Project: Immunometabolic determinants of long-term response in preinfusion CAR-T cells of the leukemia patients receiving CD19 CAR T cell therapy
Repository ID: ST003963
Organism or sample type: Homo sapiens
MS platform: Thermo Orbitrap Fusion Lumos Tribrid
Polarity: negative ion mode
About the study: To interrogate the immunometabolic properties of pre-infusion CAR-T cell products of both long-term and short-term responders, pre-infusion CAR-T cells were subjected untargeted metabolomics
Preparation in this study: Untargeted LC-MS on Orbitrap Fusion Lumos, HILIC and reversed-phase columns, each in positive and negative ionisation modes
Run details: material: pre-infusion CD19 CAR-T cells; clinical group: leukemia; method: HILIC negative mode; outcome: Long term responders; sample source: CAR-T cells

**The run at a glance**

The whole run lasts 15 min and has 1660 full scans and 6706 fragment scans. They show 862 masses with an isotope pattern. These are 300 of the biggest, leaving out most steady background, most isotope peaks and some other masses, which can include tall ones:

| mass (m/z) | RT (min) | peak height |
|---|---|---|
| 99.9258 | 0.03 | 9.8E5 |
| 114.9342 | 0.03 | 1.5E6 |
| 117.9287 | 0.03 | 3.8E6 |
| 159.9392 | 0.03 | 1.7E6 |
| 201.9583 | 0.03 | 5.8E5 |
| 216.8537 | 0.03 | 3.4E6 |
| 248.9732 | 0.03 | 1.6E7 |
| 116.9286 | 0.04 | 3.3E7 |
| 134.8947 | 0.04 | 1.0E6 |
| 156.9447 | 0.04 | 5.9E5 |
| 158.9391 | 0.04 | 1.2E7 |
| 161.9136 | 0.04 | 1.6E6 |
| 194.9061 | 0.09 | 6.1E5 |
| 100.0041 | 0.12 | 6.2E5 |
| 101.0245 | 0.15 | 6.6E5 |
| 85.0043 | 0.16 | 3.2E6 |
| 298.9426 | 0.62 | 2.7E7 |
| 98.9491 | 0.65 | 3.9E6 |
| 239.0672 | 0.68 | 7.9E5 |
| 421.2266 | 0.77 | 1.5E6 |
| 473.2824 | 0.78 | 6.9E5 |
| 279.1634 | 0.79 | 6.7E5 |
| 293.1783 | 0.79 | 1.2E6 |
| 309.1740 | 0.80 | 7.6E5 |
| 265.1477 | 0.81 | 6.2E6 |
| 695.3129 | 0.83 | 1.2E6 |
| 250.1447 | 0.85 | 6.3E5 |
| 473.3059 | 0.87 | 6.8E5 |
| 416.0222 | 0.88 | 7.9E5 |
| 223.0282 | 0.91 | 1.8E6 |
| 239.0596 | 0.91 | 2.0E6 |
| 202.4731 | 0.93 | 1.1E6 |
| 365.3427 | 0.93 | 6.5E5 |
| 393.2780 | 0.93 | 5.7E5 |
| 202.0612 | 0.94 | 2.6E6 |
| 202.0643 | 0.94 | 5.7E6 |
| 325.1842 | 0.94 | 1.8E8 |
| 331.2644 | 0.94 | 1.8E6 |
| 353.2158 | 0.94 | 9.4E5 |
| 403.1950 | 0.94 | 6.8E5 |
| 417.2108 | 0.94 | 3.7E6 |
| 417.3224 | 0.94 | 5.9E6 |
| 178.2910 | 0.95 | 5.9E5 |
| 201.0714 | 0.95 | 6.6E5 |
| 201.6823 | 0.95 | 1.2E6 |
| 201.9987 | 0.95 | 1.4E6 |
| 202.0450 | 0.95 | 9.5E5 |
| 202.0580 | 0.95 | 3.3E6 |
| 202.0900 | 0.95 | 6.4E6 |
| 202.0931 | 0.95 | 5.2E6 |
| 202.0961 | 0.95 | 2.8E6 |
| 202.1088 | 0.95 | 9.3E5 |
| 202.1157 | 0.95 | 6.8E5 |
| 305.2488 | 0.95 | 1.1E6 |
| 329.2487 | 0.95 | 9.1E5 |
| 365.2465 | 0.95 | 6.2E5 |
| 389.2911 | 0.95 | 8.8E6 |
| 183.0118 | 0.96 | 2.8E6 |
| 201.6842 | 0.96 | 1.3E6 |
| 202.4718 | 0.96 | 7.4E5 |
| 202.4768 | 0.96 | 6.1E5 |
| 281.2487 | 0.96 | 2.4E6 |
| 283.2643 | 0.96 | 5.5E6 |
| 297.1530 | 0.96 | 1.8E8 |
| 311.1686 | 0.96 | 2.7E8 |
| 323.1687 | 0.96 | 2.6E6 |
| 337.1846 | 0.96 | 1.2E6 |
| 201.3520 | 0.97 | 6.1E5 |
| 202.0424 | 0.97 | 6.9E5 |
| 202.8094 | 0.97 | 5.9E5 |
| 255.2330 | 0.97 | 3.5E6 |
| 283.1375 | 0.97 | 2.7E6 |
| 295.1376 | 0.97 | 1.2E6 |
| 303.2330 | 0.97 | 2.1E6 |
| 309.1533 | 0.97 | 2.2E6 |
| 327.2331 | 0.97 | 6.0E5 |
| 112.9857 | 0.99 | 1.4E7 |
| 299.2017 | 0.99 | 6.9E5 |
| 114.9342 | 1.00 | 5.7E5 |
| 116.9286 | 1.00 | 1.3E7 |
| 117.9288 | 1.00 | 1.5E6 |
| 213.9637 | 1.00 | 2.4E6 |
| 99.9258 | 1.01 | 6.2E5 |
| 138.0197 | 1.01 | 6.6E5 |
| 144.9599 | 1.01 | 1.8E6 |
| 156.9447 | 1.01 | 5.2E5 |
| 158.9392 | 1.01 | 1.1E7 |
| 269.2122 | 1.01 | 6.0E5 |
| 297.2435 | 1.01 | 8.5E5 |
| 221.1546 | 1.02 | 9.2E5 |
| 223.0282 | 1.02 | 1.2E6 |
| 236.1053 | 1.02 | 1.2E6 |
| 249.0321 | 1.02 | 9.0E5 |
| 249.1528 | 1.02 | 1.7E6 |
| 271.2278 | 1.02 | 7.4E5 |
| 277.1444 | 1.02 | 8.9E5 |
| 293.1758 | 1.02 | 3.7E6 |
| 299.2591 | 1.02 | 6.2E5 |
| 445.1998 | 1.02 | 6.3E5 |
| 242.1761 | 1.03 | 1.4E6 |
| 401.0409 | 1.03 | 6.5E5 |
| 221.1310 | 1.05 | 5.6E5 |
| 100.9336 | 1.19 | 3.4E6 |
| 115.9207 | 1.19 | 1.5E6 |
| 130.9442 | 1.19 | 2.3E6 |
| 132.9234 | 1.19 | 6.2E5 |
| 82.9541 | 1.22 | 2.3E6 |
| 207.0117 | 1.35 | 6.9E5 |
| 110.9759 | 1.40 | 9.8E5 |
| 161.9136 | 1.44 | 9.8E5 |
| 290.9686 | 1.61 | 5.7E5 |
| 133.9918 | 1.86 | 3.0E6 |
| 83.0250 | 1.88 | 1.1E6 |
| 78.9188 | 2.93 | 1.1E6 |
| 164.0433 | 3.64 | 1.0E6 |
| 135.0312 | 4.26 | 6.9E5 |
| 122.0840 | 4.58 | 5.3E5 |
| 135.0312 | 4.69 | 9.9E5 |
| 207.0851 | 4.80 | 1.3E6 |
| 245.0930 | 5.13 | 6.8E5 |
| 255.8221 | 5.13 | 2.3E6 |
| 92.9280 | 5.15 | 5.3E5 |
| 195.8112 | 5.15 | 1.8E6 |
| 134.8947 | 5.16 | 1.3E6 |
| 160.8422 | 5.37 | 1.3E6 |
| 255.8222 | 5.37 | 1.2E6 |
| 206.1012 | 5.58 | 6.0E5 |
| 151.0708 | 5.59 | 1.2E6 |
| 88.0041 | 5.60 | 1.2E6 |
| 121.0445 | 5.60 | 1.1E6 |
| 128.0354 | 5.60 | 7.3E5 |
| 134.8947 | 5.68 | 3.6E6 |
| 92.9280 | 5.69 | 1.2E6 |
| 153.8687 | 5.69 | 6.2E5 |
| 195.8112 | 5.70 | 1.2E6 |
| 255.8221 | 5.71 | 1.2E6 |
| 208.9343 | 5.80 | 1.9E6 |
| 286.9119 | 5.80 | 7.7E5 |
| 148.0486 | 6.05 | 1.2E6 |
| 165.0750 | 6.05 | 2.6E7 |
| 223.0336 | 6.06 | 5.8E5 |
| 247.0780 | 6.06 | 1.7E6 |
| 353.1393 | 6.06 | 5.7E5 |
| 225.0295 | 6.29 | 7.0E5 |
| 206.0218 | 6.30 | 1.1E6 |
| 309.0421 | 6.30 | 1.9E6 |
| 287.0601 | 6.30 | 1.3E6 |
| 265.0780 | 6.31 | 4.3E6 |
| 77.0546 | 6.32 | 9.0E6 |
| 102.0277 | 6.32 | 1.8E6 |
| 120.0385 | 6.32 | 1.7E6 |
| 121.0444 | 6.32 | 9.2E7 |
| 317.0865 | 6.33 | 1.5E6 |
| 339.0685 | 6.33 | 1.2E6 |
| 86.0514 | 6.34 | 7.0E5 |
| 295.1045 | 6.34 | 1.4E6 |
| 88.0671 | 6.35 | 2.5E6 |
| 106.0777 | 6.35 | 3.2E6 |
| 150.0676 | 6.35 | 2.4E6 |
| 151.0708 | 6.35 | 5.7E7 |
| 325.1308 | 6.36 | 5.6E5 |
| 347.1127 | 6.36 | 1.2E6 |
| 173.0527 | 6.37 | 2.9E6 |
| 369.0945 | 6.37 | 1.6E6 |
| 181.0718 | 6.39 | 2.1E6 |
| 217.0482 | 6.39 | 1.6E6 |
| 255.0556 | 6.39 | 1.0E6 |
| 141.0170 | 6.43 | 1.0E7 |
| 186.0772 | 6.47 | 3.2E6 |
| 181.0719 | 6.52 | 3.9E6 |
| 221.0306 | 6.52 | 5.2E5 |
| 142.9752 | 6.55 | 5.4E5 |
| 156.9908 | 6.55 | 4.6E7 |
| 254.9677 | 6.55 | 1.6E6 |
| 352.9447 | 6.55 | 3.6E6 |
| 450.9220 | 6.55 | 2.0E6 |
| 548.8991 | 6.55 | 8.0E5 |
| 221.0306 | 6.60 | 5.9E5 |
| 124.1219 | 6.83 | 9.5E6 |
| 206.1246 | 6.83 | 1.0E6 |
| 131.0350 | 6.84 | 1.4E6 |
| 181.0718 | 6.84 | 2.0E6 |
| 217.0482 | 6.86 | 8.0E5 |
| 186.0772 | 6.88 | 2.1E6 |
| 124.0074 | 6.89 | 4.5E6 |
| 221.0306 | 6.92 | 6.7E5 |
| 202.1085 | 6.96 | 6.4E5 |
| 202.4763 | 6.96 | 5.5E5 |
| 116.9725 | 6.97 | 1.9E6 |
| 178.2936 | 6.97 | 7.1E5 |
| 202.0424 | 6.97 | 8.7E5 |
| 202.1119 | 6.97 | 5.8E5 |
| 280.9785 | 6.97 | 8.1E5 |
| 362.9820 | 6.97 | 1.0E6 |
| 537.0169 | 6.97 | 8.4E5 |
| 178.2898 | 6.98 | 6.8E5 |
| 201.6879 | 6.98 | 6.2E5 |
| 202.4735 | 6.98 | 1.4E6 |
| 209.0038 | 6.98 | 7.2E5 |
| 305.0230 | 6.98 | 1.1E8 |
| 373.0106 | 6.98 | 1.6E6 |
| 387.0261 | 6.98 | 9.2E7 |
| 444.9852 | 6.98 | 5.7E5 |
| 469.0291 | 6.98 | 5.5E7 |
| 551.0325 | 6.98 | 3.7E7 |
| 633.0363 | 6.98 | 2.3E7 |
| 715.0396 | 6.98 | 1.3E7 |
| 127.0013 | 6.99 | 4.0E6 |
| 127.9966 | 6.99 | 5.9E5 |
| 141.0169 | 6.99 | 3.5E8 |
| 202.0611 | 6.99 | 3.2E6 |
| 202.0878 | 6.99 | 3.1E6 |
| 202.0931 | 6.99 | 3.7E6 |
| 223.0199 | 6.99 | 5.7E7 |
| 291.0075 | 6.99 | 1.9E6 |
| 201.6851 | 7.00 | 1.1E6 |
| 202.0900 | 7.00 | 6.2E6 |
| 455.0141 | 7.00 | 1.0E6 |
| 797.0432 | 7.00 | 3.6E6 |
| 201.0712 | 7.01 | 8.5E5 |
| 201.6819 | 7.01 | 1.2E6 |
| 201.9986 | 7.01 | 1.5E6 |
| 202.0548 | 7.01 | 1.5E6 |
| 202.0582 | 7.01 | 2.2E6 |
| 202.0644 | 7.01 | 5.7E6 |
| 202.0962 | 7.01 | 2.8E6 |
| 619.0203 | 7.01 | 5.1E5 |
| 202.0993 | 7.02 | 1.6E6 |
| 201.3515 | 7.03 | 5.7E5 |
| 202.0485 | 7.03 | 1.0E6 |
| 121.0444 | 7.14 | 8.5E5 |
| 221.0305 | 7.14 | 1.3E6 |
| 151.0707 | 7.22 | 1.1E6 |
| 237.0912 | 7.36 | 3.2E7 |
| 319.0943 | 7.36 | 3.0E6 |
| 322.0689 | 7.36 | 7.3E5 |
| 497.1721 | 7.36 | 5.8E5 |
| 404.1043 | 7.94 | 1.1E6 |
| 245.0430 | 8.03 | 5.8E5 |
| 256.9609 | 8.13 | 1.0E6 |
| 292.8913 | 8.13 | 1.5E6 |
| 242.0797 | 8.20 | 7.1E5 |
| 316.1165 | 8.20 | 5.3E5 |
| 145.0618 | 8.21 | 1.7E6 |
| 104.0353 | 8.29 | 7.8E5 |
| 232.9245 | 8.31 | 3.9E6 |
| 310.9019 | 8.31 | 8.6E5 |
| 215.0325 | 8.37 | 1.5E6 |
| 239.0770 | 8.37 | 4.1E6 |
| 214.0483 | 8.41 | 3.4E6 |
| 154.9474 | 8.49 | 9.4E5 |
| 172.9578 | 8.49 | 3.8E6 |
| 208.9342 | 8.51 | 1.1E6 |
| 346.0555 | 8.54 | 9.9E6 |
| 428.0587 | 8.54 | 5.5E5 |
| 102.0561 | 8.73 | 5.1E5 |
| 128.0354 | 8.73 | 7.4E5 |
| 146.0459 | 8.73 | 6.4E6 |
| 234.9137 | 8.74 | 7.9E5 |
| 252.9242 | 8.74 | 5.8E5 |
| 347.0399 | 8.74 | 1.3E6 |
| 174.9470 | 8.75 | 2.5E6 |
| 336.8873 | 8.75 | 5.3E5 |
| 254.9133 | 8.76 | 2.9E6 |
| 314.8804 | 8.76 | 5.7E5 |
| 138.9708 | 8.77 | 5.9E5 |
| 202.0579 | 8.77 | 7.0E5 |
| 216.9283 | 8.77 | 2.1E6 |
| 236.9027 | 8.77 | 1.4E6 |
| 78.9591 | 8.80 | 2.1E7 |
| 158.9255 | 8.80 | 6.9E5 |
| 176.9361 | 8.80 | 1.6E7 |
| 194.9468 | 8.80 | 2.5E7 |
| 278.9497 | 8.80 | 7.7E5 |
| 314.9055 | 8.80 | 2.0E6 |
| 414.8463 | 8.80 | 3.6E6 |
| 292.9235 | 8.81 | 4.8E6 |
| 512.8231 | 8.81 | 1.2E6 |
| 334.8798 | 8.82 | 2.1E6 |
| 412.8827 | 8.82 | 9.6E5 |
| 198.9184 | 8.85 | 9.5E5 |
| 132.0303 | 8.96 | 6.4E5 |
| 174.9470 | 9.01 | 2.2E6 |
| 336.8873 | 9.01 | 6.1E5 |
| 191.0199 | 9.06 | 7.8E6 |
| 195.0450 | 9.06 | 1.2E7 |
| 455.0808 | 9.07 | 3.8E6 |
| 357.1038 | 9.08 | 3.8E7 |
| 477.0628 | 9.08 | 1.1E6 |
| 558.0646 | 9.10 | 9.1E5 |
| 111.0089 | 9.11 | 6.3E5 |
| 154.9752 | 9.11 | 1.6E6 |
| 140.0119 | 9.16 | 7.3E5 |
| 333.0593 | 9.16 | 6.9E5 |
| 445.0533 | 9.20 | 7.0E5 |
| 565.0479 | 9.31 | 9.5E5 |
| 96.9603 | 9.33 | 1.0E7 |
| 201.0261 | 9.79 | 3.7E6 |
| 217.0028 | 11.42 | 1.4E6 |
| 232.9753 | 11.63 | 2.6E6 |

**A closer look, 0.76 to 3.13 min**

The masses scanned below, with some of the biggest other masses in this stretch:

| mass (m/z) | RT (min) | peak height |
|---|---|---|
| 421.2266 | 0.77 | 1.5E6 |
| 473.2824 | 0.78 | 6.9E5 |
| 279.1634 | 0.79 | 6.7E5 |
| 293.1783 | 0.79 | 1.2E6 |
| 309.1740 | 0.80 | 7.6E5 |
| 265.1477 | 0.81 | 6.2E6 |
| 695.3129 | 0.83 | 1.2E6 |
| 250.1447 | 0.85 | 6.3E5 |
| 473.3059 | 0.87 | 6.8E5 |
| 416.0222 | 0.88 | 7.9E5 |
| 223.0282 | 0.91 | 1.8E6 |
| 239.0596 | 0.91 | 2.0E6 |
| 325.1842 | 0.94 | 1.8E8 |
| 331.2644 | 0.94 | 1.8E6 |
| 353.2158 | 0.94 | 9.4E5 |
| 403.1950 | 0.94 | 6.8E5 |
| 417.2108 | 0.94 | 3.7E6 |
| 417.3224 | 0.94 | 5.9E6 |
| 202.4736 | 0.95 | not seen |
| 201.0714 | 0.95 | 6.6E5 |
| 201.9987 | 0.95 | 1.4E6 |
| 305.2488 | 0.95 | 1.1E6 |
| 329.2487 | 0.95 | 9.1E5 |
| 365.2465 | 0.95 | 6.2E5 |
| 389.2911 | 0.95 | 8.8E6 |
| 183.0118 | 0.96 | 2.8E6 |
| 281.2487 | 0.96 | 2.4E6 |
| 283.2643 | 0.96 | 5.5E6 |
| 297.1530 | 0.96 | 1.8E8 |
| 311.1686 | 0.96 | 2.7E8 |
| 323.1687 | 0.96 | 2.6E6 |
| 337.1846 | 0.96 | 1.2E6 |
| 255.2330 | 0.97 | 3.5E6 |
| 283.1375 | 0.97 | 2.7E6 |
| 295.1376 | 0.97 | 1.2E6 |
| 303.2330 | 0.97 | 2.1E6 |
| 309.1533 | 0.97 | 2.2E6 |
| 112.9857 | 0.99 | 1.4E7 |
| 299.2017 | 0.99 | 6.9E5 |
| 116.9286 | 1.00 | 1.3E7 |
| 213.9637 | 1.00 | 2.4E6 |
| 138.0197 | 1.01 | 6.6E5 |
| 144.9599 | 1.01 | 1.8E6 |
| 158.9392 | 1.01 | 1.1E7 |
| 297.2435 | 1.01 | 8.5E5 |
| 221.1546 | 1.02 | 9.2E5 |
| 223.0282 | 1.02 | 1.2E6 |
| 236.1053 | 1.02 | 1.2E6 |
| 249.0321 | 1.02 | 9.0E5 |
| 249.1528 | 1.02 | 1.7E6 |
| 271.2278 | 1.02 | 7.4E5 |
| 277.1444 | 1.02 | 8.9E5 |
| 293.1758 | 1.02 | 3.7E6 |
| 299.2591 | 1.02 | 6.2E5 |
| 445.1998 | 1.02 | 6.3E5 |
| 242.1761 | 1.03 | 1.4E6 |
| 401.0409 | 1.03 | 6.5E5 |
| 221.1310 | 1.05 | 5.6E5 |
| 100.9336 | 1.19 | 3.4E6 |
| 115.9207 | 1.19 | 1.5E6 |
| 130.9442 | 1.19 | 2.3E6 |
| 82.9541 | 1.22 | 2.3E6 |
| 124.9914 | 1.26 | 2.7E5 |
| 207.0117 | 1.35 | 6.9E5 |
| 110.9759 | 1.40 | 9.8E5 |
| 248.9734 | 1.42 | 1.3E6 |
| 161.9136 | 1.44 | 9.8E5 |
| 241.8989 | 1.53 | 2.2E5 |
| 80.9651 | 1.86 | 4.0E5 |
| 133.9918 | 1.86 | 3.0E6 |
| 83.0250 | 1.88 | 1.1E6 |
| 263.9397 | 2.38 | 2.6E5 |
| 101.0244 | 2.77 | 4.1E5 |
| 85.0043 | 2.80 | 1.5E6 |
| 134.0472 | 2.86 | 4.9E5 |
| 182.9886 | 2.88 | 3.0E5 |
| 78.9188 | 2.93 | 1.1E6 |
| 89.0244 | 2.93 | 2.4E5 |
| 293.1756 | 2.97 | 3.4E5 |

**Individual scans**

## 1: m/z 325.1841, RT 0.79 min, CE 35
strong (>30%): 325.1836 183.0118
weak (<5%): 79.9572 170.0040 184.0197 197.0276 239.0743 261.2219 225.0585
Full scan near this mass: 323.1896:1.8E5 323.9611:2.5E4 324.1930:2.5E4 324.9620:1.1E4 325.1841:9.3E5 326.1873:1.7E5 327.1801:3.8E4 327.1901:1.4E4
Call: [M-H]- of C18H30O3S; a weak lead is 4-dodecan-6-ylbenzenesulfonic acid, CCCCCCC(CCCCC)c1ccc(S(=O)(=O)O)cc1 or something close to it. Class: Benzene and substituted derivatives.
Peaks:
183.0118 C8H7O3S-
325.1836 C18H29O3S- (precursor)

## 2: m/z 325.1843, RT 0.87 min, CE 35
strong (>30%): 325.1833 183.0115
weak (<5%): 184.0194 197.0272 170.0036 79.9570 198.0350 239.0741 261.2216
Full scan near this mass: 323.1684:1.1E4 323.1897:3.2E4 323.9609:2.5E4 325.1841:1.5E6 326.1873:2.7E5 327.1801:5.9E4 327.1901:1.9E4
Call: [M-H]- of C18H30O3S; a weak lead is 4-dodecan-6-ylbenzenesulfonic acid, CCCCCCC(CCCCC)c1ccc(S(=O)(=O)O)cc1 or something close to it.
Peaks:
183.0115 C8H7O3S-
197.0272 C9H9O3S-
325.1833 C18H29O3S- (precursor)

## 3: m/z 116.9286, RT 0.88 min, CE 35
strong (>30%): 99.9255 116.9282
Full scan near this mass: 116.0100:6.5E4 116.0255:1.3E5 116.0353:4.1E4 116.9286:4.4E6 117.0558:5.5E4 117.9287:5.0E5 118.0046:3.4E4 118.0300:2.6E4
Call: Likely inorganic or metal-containing ion. A better scan would help confirm this.

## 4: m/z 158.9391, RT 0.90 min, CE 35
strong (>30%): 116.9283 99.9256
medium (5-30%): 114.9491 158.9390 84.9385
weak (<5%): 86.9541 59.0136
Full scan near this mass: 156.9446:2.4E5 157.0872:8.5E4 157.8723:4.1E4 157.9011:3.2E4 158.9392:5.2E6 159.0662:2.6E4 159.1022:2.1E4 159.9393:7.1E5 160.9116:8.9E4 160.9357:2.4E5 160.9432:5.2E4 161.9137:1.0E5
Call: Likely inorganic or metal-containing ion.

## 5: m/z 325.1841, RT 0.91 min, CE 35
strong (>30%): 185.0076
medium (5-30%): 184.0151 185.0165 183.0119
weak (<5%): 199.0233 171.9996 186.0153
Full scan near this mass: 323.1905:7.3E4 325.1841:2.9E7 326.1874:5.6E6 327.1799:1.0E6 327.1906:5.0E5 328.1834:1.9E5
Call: Ion formula C18H29O3S-; adduct and structure open. A better scan would help confirm this. Some main peaks are unassigned, so the spectrum may be mixed.

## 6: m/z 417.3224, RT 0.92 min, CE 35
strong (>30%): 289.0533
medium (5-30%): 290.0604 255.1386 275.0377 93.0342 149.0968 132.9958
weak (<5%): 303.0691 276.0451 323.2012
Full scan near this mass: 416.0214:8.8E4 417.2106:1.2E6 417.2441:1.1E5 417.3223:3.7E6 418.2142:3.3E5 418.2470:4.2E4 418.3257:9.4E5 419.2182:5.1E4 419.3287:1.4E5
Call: Tentative composition C23H45O6-. A better scan would help confirm this.

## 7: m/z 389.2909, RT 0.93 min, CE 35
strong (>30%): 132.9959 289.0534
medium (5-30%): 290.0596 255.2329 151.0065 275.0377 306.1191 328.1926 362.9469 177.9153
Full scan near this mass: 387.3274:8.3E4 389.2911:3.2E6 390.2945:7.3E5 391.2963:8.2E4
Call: Tentative composition C21H41O6-.

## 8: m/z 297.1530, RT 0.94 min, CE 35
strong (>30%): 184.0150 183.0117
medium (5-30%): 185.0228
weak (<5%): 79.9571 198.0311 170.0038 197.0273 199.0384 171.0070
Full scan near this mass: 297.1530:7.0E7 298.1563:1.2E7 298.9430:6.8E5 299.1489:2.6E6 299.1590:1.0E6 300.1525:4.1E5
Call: Ion formula C16H25O3S-; adduct and structure open. Some main peaks are unassigned, so the spectrum may be mixed.

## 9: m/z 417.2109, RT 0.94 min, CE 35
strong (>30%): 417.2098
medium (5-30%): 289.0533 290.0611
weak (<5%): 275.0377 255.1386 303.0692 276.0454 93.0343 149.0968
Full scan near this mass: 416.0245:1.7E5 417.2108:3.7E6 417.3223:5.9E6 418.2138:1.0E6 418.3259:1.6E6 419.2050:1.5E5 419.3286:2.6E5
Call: C24H33O4S-; most likely C24H34O4S as [M-H]-. No structure assigned. The spectrum may be mixed.
Peaks:
255.1386 C17H19O2-
275.0377 C14H11O4S-
289.0533 C15H13O4S-
290.0611 C15H14O4S-•
303.0692 C16H15O4S-
417.2098 C24H33O4S- (precursor)

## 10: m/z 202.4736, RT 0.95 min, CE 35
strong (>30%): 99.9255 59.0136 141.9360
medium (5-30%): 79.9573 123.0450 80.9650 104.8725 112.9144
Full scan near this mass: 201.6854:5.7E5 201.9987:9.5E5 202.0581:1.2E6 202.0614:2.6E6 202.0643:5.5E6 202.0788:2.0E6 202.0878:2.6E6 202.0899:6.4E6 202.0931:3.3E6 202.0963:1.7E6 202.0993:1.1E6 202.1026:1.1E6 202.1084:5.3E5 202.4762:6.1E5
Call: Likely multiply charged ion. This ion alone may not settle the call. The spectrum may be mixed.

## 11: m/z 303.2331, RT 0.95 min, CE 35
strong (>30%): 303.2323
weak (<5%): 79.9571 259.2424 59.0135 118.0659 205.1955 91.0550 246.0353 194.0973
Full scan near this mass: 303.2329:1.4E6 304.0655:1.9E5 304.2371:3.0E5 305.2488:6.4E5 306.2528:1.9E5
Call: Ion formula C20H31O2-; adduct and structure open. Class: Fatty Acyls. A better scan would help confirm this.
Peaks:
59.0135 C2H3O2-
91.0550 C7H7-
205.1955 C15H25- (C5H6O2 lost)
259.2424 C19H31- (CO2 lost)
303.2323 C20H31O2- (precursor)

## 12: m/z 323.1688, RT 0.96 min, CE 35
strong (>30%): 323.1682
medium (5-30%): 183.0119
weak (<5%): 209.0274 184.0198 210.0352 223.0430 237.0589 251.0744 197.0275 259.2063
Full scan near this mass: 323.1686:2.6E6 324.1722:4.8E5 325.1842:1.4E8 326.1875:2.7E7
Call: C18H27O3S-; most likely C18H28O3S as [M-H]-. No structure assigned.
Ranked candidates for C18H28O3S [M-H]-:
16% CCCCCCCC1CCC(C)c2ccc(S(=O)(=O)O)cc21
3% CCCCCCCCC1CCCc2ccc(S(=O)(=O)O)cc21 (in silico)
81% none of these
Peaks:
183.0119 C8H7O3S-
184.0198 C8H8O3S-•
197.0275 C9H9O3S-
209.0274 C10H9O3S-
210.0352 C10H10O3S-•
223.0430 C11H11O3S-
237.0589 C12H13O3S- (C6H14 lost)
251.0744 C13H15O3S- (C5H12 lost)
259.2063 C18H27O- (O2S lost)
323.1682 C18H27O3S- (precursor)

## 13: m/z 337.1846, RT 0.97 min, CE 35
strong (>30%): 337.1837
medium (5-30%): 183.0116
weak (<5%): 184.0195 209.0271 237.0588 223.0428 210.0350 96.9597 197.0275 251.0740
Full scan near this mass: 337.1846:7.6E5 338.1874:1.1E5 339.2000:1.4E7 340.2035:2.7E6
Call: C19H29O3S-; most likely C19H30O3S as [M-H]-. No structure assigned.
Ranked candidates for C19H30O3S [M-H]-:
34% CCCCCCCCC1CCC(C)c2cc(S(=O)(=O)O)ccc21
66% none of these
Peaks:
183.0116 C8H7O3S-
184.0195 C8H8O3S-•
197.0275 C9H9O3S-
209.0271 C10H9O3S-
210.0350 C10H10O3S-•
223.0428 C11H11O3S-
237.0588 C12H13O3S-
251.0740 C13H15O3S- (C6H14 lost)
337.1837 C19H29O3S- (precursor)

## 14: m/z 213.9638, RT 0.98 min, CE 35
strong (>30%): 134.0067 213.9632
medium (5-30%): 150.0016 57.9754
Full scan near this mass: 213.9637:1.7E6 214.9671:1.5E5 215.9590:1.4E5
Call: C7H4NO3S2-; most likely C7H5NO3S2 as [M-H]-. No structure assigned.
Ranked candidates for C7H5NO3S2 [M-H]-:
25% 2-Benzothiazolesulfonic acid, O=S(=O)(O)c1nc2ccccc2s1
75% none of these
Peaks:
57.9754 CNS-
134.0067 C7H4NS- (SO3 lost)
150.0016 C7H4NOS- (O2S lost)
213.9632 C7H4NO3S2- (precursor)

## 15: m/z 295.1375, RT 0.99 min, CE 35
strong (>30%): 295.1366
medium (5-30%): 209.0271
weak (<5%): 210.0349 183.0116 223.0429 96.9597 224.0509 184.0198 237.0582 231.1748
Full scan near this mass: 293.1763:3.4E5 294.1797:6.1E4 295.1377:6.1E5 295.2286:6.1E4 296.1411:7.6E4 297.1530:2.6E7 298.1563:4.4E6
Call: [M-H]- of C16H24O3S; a weak lead is C10-DATS, CCCCC1CCC(CC)c2ccc(S(=O)(=O)O)cc21 or something close to it.
Peaks:
183.0116 C8H7O3S-
184.0198 C8H8O3S-•
209.0271 C10H9O3S- (C6H14 lost)
210.0349 C10H10O3S-•
223.0429 C11H11O3S- (C5H12 lost)
224.0509 C11H12O3S-•
231.1748 C16H23O- (O2S lost)
237.0582 C12H13O3S- (C4H10 lost)
295.1366 C16H23O3S- (precursor)

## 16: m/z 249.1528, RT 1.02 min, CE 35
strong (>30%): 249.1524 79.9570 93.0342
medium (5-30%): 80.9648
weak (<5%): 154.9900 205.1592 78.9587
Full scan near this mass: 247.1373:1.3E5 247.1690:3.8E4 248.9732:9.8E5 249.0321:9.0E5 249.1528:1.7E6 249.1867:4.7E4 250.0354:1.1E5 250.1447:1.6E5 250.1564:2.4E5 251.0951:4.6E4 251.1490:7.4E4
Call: Candidate ion formulas, none certain: C12H25O3S-, score 0.90. If right, neutral C12H26O3S, [M-H]-. Assuming C12H25O3S-: fragment formulas: 93.0342 C6H5O-, 80.9648 HO3S-. The spectrum may be mixed.

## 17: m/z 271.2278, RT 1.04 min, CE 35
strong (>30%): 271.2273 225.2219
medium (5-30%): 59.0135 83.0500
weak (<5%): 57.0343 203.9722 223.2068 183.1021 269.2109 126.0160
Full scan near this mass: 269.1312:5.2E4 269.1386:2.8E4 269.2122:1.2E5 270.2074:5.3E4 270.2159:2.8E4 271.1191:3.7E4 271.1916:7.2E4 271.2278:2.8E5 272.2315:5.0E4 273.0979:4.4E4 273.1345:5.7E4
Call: Ion formula C16H31O3-; adduct and structure open.
Peaks:
57.0343 C3H5O-
59.0135 C2H3O2-
83.0500 C5H7O-
223.2068 C15H27O- (CH4O2 lost)
225.2219 C15H29O- (CH2O2 lost)
271.2273 C16H31O3- (precursor)

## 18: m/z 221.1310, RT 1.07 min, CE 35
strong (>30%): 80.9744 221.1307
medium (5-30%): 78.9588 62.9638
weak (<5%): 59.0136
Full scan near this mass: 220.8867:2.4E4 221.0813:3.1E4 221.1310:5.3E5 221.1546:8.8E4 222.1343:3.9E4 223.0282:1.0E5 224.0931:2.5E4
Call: C10H22O3P-; most likely C10H23O3P as [M-H]-. No structure assigned.
Ranked candidates for C10H23O3P [M-H]-:
6% decyl dihydrogen phosphite, CCCCCCCCCCOP(O)O
6% decan-5-yl dihydrogen phosphite, CCCCCC(CCCC)OP(O)O
3% CCCCCCCCC(C)OP(O)O (in silico)
85% none of these
Peaks:
78.9588 O3P-
80.9744 H2O3P-
221.1307 C10H22O3P- (precursor)

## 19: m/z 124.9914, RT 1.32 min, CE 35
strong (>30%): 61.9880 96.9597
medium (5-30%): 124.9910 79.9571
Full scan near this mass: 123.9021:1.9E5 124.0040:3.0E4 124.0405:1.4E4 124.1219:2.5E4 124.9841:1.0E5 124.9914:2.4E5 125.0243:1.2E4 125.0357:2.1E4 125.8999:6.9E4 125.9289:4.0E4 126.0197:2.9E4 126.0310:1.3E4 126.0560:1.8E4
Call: Tentative composition C2H5O4S-. Some main peaks are unassigned, so the spectrum may be mixed.

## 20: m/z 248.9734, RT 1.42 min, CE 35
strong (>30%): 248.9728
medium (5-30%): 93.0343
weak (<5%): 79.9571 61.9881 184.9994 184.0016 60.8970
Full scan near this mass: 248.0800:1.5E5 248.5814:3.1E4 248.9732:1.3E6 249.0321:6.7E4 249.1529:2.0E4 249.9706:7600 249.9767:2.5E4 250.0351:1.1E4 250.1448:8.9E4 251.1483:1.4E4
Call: Candidate ion formulas, none certain: C6H6N2O5PS-, score 0.11.

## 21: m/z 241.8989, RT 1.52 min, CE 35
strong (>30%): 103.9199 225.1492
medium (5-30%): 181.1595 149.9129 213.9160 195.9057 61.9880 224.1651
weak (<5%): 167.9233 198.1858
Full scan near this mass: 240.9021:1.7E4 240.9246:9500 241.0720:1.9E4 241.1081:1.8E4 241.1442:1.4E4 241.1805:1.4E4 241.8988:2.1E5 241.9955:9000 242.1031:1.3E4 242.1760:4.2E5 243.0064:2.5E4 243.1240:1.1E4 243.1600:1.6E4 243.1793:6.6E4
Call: Likely inorganic or metal-containing ion. A better scan would help confirm this. The spectrum may be mixed.

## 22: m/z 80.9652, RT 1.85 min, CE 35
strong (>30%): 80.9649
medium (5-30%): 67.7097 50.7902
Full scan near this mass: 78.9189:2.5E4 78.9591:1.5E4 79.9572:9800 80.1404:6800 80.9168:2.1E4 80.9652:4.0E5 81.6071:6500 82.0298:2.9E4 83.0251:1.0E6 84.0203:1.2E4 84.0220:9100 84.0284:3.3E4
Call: Ion formula HO3S-; adduct and structure open. May be an in-source fragment.

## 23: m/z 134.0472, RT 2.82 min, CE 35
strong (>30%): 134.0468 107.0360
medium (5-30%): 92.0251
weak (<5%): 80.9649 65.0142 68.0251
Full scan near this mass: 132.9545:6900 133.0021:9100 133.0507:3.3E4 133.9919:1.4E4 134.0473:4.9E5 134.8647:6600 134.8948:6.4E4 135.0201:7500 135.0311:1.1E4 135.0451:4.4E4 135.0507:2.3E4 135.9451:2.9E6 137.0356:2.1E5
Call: Best structure, with high confidence: Adenine, Nc1nc[nH]c2ncnc1-2 (C5H5N5, [M-H]-).
Ranked candidates for C5H5N5 [M-H]-:
94% Adenine, Nc1nc[nH]c2ncnc1-2
6% none of these
Peaks:
65.0142 C3HN2- (C2H3N3 lost)
92.0251 C4H2N3- (CH2N2 lost)
107.0360 C4H3N4- (HCN lost)
134.0468 C5H4N5- (precursor)

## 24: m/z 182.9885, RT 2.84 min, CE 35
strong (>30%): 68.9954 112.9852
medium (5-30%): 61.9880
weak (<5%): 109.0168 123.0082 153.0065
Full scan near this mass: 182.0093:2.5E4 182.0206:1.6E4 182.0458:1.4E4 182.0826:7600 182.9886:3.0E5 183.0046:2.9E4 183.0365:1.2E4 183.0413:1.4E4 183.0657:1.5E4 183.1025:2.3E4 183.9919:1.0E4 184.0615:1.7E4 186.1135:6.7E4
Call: Ion formula C3HF6O2-; adduct and structure open.
Peaks:
68.9954 CF3-
112.9852 C2F3O2- (CHF3 lost)

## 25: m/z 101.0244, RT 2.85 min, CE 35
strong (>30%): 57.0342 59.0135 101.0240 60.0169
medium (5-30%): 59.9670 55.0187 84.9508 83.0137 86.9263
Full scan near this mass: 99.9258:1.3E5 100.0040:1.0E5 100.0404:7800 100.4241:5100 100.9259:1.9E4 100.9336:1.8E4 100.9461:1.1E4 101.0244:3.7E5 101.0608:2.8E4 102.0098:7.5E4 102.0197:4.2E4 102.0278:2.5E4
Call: Ion formula C4H5O3-; adduct and structure open.
Peaks:
55.0187 C3H3O- (CH2O2 lost)
57.0342 C3H5O- (CO2 lost)
59.0135 C2H3O2- (C2H2O lost)
83.0137 C4H3O2- (H2O lost)
101.0240 C4H5O3- (precursor)

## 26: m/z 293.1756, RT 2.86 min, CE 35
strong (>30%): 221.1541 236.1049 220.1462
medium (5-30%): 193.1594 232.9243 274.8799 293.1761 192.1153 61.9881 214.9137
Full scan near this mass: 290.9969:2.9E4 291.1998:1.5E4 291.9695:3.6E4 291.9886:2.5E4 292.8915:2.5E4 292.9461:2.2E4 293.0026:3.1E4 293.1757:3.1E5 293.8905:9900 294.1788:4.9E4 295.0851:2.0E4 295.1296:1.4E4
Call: The ion is best explained as C17H25O4-.
Peaks:
192.1153 C12H16O2-•
193.1594 C13H21O-
220.1462 C14H20O2-•
221.1541 C14H21O2- (C3H4O2 lost)
236.1049 C13H16O4-•
293.1761 C17H25O4- (precursor)

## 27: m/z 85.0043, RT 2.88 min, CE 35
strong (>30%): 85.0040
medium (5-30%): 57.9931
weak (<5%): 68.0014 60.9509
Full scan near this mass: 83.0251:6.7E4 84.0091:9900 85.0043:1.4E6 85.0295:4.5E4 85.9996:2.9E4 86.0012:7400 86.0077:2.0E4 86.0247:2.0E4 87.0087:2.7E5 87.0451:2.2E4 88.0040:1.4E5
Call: C2HN2O2-; most likely C2H2N2O2 as [M-H]-. No structure assigned.
Ranked candidates for C2H2N2O2 [M-H]-:
29% 1-cyano-N-hydroxyformamide, N#CC(=O)NO
7% Furoxan, [O-][n+]1ccno1
64% none of these
Peaks:
57.9931 CNO2- (HCN lost)
68.0014 C2N2O-•
85.0040 C2HN2O2- (precursor)

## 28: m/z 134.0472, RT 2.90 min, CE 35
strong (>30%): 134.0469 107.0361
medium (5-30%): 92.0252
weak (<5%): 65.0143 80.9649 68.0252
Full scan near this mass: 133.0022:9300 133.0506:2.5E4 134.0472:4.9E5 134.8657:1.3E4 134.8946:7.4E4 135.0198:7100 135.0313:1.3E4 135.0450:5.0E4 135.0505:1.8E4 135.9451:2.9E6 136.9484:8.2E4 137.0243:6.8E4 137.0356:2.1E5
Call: Best structure, with high confidence: Adenine, Nc1nc[nH]c2ncnc1-2 (C5H5N5, [M-H]-).
Ranked candidates for C5H5N5 [M-H]-:
94% Adenine, Nc1nc[nH]c2ncnc1-2
6% none of these
Peaks:
65.0143 C3HN2- (C2H3N3 lost)
92.0252 C4H2N3- (CH2N2 lost)
107.0361 C4H3N4- (HCN lost)
134.0469 C5H4N5- (precursor)

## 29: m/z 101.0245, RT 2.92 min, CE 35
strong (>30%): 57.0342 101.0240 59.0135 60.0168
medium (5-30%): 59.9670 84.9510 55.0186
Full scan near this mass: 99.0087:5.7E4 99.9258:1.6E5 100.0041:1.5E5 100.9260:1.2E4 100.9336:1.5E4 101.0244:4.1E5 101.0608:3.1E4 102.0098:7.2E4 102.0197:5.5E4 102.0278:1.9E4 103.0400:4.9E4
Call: Ion formula C4H5O3-; adduct and structure open.
Peaks:
55.0186 C3H3O- (CH2O2 lost)
57.0342 C3H5O- (CO2 lost)
59.0135 C2H3O2- (C2H2O lost)
101.0240 C4H5O3- (precursor)

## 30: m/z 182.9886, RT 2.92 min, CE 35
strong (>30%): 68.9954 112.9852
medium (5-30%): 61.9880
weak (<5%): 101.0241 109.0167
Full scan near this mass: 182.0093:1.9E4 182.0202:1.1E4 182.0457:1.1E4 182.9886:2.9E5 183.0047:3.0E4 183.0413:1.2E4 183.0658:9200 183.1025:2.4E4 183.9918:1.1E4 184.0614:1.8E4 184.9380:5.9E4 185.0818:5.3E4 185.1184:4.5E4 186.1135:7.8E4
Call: Ion formula C3HF6O2-; adduct and structure open.
Peaks:
68.9954 CF3-
112.9852 C2F3O2- (CHF3 lost)

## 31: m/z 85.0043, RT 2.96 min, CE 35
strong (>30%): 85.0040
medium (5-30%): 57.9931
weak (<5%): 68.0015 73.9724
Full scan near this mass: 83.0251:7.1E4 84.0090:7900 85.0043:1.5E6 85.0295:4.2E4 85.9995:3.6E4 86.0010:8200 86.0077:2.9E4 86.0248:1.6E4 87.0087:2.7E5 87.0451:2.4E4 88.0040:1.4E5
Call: C2HN2O2-; most likely C2H2N2O2 as [M-H]-. No structure assigned.
Ranked candidates for C2H2N2O2 [M-H]-:
26% 1-cyano-N-hydroxyformamide, N#CC(=O)NO
74% none of these
Peaks:
57.9931 CNO2- (HCN lost)
68.0015 C2N2O-•
85.0040 C2HN2O2- (precursor)

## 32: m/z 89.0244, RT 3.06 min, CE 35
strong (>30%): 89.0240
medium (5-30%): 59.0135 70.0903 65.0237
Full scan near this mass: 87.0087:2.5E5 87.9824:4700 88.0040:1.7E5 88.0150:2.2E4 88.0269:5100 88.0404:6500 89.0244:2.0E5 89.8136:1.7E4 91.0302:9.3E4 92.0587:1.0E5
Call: C3H5O3-; most likely C3H6O3 as [M-H]-. No structure assigned.
Ranked candidates for C3H6O3 [M-H]-:
36% 3-hydroxypropionic acid, O=C(O)CCO
11% 3-(hydroxymethyl)oxiran-2-ol, OCC1OC1O
10% Methoxyacetic acid, COCC(=O)O
43% none of these
Peaks:
59.0135 C2H3O2- (CH2O lost)
89.0240 C3H5O3- (precursor)

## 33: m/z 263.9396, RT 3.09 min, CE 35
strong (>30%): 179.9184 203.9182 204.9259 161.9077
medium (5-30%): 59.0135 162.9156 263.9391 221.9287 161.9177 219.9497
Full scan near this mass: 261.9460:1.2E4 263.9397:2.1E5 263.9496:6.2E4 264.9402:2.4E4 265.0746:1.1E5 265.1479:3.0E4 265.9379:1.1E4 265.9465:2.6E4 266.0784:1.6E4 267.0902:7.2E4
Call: Likely inorganic or metal-containing ion.

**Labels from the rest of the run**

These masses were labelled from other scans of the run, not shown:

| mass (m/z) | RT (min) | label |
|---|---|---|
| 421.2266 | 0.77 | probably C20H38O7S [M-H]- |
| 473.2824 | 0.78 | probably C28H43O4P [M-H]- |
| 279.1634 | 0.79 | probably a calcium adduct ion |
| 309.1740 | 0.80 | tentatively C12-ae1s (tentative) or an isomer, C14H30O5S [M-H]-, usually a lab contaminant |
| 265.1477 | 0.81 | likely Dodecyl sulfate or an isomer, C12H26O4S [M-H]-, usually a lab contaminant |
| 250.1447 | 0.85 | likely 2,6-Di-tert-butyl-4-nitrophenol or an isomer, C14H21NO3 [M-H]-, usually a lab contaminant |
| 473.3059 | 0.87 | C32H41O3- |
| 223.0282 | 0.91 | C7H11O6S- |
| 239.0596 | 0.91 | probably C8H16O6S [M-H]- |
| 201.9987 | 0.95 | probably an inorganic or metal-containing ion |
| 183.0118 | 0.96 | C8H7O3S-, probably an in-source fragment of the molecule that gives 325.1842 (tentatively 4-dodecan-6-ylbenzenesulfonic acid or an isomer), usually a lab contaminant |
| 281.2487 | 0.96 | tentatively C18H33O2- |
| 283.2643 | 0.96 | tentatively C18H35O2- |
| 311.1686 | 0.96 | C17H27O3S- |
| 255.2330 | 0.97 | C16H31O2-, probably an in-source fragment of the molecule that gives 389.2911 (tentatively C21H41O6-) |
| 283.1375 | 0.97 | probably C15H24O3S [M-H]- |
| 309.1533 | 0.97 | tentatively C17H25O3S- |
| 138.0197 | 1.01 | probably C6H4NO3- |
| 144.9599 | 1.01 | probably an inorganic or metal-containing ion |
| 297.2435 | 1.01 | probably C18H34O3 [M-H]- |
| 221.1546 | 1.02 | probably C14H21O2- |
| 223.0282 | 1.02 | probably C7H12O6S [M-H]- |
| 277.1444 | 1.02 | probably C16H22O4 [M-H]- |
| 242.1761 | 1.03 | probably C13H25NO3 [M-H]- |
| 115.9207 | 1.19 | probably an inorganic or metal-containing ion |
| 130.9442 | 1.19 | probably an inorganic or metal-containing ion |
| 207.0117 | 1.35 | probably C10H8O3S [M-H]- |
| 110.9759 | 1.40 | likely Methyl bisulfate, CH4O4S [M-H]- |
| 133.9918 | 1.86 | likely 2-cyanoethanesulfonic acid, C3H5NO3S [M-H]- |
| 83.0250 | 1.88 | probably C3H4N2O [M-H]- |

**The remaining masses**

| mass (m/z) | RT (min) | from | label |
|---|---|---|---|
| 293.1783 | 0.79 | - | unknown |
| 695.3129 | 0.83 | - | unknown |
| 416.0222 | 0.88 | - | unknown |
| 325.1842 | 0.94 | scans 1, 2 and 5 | tentatively 4-dodecan-6-ylbenzenesulfonic acid or an isomer, C18H30O3S [M-H]-, usually a lab contaminant |
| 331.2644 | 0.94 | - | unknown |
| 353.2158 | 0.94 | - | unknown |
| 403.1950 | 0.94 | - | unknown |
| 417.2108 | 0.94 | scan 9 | probably C24H34O4S [M-H]- (the spectrum may be mixed) |
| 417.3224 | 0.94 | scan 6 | tentatively C23H45O6- |
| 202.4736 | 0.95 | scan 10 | probably a multiply charged ion (not in the survey scan, so doubtful) |
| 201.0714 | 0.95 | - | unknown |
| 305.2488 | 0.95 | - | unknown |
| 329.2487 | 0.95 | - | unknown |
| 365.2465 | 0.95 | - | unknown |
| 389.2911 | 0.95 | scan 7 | tentatively C21H41O6- |
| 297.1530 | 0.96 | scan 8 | probably C16H25O3S- (the spectrum may be mixed) |
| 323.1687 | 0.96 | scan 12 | probably C18H28O3S [M-H]- |
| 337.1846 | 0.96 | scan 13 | probably C19H30O3S [M-H]- |
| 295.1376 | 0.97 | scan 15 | tentatively C10-DATS or an isomer, C16H24O3S [M-H]-, usually a lab contaminant |
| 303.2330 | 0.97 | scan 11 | probably C20H31O2- |
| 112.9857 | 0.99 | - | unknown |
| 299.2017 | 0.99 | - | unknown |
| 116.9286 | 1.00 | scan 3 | probably an inorganic or metal-containing ion |
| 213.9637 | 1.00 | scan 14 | probably C7H5NO3S2 [M-H]- |
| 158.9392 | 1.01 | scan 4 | probably an inorganic or metal-containing ion |
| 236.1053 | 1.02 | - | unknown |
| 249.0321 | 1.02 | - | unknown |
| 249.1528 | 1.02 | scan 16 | unknown |
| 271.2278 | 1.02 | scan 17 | C16H31O3- |
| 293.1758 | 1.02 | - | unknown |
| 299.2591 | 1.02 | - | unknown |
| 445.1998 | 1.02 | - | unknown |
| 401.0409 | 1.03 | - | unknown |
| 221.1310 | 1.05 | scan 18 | probably C10H23O3P [M-H]- |
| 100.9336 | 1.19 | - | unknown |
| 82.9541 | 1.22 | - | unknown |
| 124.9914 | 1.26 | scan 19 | tentatively C2H5O4S- (the spectrum may be mixed) |
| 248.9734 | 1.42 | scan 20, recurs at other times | unknown (perhaps background, or a peak's tail) |
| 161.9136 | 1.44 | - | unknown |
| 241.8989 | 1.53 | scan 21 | probably an inorganic or metal-containing ion |
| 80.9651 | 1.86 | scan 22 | probably HO3S- |
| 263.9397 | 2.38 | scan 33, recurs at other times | probably an inorganic or metal-containing ion (perhaps background, or a peak's tail) |
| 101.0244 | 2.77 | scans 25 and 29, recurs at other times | C4H5O3- (perhaps background, or a peak's tail) |
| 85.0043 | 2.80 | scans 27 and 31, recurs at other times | probably C2H2N2O2 [M-H]- (perhaps background, or a peak's tail) |
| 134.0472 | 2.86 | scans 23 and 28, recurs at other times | Adenine, C5H5N5 [M-H]- (perhaps background, or a peak's tail) |
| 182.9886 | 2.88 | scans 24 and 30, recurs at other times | C3HF6O2- (perhaps background, or a peak's tail) |
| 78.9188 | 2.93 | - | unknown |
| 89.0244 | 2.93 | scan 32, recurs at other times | probably C3H6O3 [M-H]- (perhaps background, or a peak's tail) |
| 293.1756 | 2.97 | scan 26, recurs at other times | C17H25O4- (perhaps background, or a peak's tail) |

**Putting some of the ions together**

- At 0.94 min, 2 masses probably come from one molecule, tentatively 4-dodecan-6-ylbenzenesulfonic acid or an isomer (C18H30O3S), usually a lab contaminant: 325.1842 [M-H]- and 183.0118 fragment.